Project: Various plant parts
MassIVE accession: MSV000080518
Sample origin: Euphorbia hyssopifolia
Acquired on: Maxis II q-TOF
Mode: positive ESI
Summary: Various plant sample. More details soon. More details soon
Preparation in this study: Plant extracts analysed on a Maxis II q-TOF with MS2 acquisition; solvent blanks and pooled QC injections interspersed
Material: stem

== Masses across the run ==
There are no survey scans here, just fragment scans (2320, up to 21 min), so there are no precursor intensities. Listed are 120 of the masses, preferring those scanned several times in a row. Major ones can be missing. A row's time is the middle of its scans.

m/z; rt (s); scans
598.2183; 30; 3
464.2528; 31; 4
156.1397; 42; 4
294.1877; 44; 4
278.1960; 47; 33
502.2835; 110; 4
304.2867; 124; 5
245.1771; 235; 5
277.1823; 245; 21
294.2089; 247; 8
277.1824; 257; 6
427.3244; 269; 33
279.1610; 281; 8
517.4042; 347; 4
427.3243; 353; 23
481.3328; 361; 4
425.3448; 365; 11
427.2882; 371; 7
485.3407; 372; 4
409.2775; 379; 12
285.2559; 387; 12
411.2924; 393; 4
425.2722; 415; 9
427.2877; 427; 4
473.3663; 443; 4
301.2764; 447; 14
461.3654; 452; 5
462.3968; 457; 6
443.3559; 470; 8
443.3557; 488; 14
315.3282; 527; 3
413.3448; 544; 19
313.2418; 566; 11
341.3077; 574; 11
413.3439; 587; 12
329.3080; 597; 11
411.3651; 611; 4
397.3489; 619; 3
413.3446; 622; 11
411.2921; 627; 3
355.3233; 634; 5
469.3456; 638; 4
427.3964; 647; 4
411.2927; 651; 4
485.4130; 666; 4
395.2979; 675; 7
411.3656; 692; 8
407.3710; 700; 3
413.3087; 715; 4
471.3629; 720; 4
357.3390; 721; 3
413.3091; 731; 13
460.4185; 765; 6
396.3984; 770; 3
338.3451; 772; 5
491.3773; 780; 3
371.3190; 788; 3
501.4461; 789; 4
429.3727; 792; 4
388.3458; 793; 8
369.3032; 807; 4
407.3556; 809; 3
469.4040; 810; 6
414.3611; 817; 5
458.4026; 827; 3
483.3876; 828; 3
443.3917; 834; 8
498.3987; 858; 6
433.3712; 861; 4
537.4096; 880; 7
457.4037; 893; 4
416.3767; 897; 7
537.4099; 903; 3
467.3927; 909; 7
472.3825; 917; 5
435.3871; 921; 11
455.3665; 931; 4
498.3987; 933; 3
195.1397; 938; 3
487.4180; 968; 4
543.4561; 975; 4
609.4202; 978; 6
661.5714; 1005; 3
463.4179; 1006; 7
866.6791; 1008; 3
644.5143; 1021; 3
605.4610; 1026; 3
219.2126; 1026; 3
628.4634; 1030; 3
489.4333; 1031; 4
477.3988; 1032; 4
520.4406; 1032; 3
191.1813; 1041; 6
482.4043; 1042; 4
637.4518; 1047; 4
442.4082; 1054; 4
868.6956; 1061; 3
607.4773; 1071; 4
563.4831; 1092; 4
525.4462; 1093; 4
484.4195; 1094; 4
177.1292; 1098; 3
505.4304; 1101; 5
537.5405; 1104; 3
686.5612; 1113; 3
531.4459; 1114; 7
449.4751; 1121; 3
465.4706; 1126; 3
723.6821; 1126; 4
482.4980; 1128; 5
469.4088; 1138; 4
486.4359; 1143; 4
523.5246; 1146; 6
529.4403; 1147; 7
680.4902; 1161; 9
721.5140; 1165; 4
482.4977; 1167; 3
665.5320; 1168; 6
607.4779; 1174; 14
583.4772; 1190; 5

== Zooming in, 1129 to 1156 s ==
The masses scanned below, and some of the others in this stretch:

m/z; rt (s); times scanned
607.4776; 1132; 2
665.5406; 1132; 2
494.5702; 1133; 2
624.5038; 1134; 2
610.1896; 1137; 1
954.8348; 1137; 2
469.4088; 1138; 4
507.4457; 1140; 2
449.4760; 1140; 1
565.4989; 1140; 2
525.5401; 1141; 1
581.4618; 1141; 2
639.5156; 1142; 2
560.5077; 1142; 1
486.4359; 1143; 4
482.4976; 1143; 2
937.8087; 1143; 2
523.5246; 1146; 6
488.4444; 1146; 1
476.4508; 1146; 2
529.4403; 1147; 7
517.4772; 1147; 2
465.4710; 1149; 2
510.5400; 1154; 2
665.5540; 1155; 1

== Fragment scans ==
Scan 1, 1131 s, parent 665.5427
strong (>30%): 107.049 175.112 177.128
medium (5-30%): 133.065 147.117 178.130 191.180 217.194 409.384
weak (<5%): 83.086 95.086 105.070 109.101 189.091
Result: By mass alone: 107.049 C7H7O+. Ranked ion formulas (unconfirmed): C39H74N2O4P+, score 0.09.

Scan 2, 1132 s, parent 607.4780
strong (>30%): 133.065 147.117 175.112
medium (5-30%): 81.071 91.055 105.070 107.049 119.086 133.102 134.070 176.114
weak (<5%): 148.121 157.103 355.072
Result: By mass alone: 133.102 C10H13+, 119.086 C9H11+, 107.049 C7H7O+, 105.070 C8H9+, 91.055 C7H7+, 81.071 C6H9+.

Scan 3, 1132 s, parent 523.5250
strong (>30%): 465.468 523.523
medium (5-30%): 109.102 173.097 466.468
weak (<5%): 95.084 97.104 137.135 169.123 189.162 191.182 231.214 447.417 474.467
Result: Ranked ion formulas (unconfirmed): C33H67N2O2+, score 0.23.

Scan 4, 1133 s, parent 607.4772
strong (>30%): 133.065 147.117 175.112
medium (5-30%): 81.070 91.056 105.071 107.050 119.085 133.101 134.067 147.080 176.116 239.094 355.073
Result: By mass alone: 133.101 C10H13+, 119.085 C9H11+, 107.050 C7H7O+, 81.070 C6H9+.

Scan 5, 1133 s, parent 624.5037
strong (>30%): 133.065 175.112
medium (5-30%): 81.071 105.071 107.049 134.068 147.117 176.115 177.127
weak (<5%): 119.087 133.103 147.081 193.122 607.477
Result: Tentative composition C40H66NO4+.
Annotated peaks: 105.071 C8H9+; 107.049 C7H7O+; 133.065 C9H9O+; 175.112 C12H15O+; 177.127 C12H17O+

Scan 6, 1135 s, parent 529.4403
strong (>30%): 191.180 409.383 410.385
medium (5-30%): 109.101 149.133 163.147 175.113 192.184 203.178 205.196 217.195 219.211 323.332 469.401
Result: Ranked ion formulas (unconfirmed): C33H57N2O3+, score 0.61. The first would be C33H56N2O3 as [M+H]+. If C33H57N2O3+: fragment formulas: 409.383 C30H49+, 323.332 C22H43O+, 219.211 C16H27+, 217.195 C16H25+, 205.196 C15H25+, 191.180 C14H23+, 109.101 C8H13+.

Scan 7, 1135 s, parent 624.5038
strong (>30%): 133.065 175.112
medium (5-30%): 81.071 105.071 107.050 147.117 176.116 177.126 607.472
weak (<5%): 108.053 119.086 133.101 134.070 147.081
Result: Tentative composition C40H66NO4+.
Annotated peaks: 81.071 C6H9+; 105.071 C8H9+; 107.050 C7H7O+; 133.065 C9H9O+; 133.101 C10H13+; 175.112 C12H15O+; 607.472 C40H63O4+ loss of NH3

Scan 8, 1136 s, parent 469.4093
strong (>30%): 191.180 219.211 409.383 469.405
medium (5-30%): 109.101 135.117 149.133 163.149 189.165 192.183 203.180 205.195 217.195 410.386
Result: Likely formula C32H52O2 ([M+H]+, ion C32H53O2+). Class: Prenol lipids.
Chance of each structure for C32H52O2 [M+H]+: beta-amyrin acetate, CC(=O)OC1CCC2(C)C(CCC3(C)C2CC=C2C4CC(C)(C)CCC4(C)CCC23C)C1(C)C, p=0.07; CC(=O)OC1CCC2(C)C(CCC3(C)C2CC=C2C4C(C)C(C)CCC4(C)CCC23C)C1(C)C, p=0.07; other, p=0.86
Annotated peaks: 109.101 C8H13+; 191.180 C14H23+; 205.195 C15H25+; 217.195 C16H25+; 219.211 C16H27+; 409.383 C30H49+ loss of C2H4O2; 469.405 precursor

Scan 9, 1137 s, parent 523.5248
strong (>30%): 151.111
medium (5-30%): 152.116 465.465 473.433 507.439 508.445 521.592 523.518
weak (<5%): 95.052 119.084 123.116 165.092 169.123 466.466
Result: Ranked ion formulas (unconfirmed): C33H67N2O2+, score 0.24.

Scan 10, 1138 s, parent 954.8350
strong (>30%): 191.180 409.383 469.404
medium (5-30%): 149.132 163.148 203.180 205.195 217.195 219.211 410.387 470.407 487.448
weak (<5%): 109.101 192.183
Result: Appears at about the same time as scan 8, and the two masses fit one molecule, C32H52O2, as [M+H]+ there and [2M+NH4]+ here. Going by this scan only: No annotation.

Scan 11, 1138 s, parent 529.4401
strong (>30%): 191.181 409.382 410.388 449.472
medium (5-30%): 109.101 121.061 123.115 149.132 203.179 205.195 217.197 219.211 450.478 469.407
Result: By mass alone: 109.101 C8H13+.

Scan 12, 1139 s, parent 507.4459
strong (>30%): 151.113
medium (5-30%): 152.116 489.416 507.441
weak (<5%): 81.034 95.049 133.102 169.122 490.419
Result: Tentative composition C32H59O4+. Another ion of the same compound would help confirm this.
Annotated peaks: 95.049 C6H7O+; 151.113 C10H15O+; 169.122 C10H17O2+; 507.441 precursor

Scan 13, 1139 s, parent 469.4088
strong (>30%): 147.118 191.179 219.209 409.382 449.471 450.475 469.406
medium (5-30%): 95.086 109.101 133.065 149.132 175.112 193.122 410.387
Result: Likely formula C32H52O2 ([M+H]+, ion C32H53O2+).

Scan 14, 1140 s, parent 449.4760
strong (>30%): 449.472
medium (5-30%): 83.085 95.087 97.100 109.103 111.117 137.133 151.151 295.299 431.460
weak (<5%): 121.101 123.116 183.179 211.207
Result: Mass differences fit H2O to 431.460. By mass alone: 137.133 C10H17+, 111.117 C8H15+, 83.085 C6H11+.

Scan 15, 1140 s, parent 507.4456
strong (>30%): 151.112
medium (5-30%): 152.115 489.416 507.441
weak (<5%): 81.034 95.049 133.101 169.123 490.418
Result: Tentative composition C32H59O4+. Another ion of the same compound would help confirm this.
Annotated peaks: 151.112 C10H15O+; 507.441 precursor

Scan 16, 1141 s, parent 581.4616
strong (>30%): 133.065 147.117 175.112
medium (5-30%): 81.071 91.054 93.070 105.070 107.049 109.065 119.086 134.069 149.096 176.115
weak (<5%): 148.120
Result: By mass alone: 149.096 C10H13O+, 119.086 C9H11+, 109.065 C7H9O+, 107.049 C7H7O+, 105.070 C8H9+, 93.070 C7H9+, 91.054 C7H7+.

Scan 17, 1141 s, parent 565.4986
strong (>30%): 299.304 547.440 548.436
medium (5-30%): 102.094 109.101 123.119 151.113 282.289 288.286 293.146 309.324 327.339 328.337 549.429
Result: By mass alone: 109.101 C8H13+.

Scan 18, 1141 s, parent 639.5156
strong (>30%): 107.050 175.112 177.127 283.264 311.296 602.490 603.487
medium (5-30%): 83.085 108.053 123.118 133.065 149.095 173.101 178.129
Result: Mass differences fit 2 H2O to 603.487. By mass alone: 107.050 C7H7O+, 83.085 C6H11+.

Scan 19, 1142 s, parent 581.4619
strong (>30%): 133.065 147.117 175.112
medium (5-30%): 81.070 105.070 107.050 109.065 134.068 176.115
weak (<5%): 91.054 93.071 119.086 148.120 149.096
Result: By mass alone: 109.065 C7H9O+, 107.050 C7H7O+, 105.070 C8H9+, 81.070 C6H9+.

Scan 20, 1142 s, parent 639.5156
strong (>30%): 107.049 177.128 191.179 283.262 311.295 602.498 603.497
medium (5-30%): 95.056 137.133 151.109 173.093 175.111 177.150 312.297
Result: Unassigned.

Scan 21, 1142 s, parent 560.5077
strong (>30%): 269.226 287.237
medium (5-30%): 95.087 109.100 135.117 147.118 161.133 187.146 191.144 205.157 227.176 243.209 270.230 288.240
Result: Tentative composition C36H66NO3+.
Annotated peaks: 109.100 C8H13+; 161.133 C12H17+; 191.144 C13H19O+; 269.226 C20H29+; 287.237 C20H31O+

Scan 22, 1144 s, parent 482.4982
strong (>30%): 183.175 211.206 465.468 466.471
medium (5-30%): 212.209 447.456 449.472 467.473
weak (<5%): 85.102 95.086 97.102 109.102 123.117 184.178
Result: Likely formula C31H60O2 ([M+NH4]+, ion C31H64NO2+).
Chance of each structure for C31H60O2 [M+NH4]+: 12,14-Hentriacontanedione, CCCCCCCCCCCCCCCCCC(=O)CC(=O)CCCCCCCCCCC, p=0.08; hentriacontane-2,20-dione, CCCCCCCCCCCC(=O)CCCCCCCCCCCCCCCCCC(C)=O, p=0.05; hentriacontane-2,18-dione, CCCCCCCCCCCCCC(=O)CCCCCCCCCCCCCCCC(C)=O, p=0.03; other, p=0.84
Annotated peaks: 95.086 C7H11+; 109.102 C8H13+; 183.175 C12H23O+; 211.206 C14H27O+; 447.456 C31H59O+ loss of H2O + NH3; 465.468 C31H61O2+ loss of NH3

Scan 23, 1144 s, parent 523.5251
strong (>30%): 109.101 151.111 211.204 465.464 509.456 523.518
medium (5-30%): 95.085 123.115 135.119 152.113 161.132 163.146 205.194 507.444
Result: Tentative composition C33H67N2O2+. Another ion of the same compound would help confirm this.

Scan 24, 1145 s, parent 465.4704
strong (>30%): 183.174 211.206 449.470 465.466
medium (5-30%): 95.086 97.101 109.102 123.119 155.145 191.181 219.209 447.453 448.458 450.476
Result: Composition C31H61O2+; not identified further.
Annotated peaks: 95.086 C7H11+; 97.101 C7H13+; 109.102 C8H13+; 183.174 C12H23O+; 211.206 C14H27O+; 465.466 precursor

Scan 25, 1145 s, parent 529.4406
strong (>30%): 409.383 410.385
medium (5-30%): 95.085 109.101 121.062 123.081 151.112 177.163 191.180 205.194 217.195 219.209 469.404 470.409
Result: By mass alone: 123.081 C8H11O+, 109.101 C8H13+, 95.085 C7H11+. Ranked ion formulas (unconfirmed): C33H57N2O3+, score 0.49.

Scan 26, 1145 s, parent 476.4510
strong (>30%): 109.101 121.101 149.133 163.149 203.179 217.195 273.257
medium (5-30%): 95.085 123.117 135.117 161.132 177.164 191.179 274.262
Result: Ranked ion formulas (unconfirmed): C31H58NO2+, score 0.59. If C31H58NO2+: fragment formulas: 273.257 C20H33+, 217.195 C16H25+, 191.179 C14H23+, 177.164 C13H21+, 161.132 C12H17+, 109.101 C8H13+, 95.085 C7H11+.

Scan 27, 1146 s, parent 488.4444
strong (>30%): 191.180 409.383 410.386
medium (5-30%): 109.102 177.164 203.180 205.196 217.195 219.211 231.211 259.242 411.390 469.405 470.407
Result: By mass alone: 109.102 C8H13+.

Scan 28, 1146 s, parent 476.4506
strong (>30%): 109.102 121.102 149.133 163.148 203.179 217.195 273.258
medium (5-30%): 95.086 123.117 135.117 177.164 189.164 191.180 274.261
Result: Ranked ion formulas (unconfirmed): C31H58NO2+, score 0.81. If C31H58NO2+: fragments: 273.258 C20H33+, 217.195 C16H25+, 191.180 C14H23+, 189.164 C14H21+, 177.164 C13H21+, 109.102 C8H13+, 95.086 C7H11+.

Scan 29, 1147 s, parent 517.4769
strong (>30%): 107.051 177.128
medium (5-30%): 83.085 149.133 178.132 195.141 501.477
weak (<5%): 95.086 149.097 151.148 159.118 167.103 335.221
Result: Tentative composition C33H61N2O2+. Another ion of the same compound would help confirm this.
Annotated peaks: 83.085 C6H11+; 177.128 C12H17O+

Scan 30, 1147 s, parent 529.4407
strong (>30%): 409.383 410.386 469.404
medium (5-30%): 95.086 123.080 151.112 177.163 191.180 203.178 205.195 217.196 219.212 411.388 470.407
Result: Ranked ion formulas (unconfirmed): C33H57N2O3+, score 0.56. The first would be C33H56N2O3 as [M+H]+. If C33H57N2O3+: peaks explained: 469.404 C32H53O2+, 409.383 C30H49+, 217.196 C16H25+, 205.195 C15H25+, 191.180 C14H23+, 177.163 C13H21+, 151.112 C10H15O+, 123.080 C8H11O+, 95.086 C7H11+.

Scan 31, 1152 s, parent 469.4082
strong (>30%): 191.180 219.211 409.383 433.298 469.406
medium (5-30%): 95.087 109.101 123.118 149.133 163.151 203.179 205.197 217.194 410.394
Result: Likely formula C32H52O2 ([M+H]+, ion C32H53O2+). Class: Prenol lipids. A better scan would help confirm this.
Chance of each structure for C32H52O2 [M+H]+: beta-amyrin acetate, CC(=O)OC1CCC2(C)C(CCC3(C)C2CC=C2C4CC(C)(C)CCC4(C)CCC23C)C1(C)C, p=0.06; CC(=O)OC1CCC2(C)C(CCC3(C)C2CC=C2C4C(C)C(C)CCC4(C)CCC23C)C1(C)C, p=0.06; other, p=0.88
Annotated peaks: 109.101 C8H13+; 191.180 C14H23+; 217.194 C16H25+; 219.211 C16H27+; 409.383 C30H49+ loss of C2H4O2; 469.406 precursor

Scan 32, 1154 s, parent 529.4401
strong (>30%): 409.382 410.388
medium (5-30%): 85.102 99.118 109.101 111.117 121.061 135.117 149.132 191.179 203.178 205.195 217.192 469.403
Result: Ranked ion formulas (unconfirmed): C33H57N2O3+, score 0.54. The first would be C33H56N2O3 as [M+H]+. If C33H57N2O3+: fragment formulas: 469.403 C32H53O2+, 409.382 C30H49+, 205.195 C15H25+, 191.179 C14H23+, 121.061 C3H9N2O3+, 111.117 C8H15+, 109.101 C8H13+, 99.118 C7H15+.

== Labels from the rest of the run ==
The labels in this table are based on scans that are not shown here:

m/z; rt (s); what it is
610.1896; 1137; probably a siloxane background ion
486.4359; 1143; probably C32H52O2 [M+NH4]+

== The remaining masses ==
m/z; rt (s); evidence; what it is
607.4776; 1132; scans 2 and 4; unlabelled
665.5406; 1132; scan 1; unlabelled
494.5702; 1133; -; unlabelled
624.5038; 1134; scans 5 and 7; tentatively C40H66NO4+
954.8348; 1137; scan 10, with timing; probably [2M+NH4]+ of the molecule that gives 469.4088 (C32H52O2)
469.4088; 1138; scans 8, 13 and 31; probably C32H52O2 [M+H]+
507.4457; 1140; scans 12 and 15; tentatively C32H59O4+
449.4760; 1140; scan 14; unlabelled
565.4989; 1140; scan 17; unlabelled
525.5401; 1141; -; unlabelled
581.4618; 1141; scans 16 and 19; unlabelled
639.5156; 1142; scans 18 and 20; unlabelled
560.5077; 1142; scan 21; tentatively C36H66NO3+
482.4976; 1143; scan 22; probably C31H60O2 [M+NH4]+
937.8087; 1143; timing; probably [2M+H]+ of the molecule that gives 486.4359 (C32H52O2)
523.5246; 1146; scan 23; tentatively C33H67N2O2+
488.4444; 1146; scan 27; unlabelled
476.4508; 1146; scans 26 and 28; unlabelled
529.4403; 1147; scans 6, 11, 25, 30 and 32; unlabelled
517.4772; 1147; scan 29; tentatively C33H61N2O2+
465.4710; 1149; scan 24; C31H61O2+
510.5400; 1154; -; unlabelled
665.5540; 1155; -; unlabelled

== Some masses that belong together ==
- At 1138 s, 2 masses probably come from one molecule, C32H52O2: 469.4088 [M+H]+ and 954.8348 [2M+NH4]+.
- At 1143 s, 2 masses probably come from one molecule, C32H52O2: 486.4359 [M+NH4]+ and 937.8087 [2M+H]+.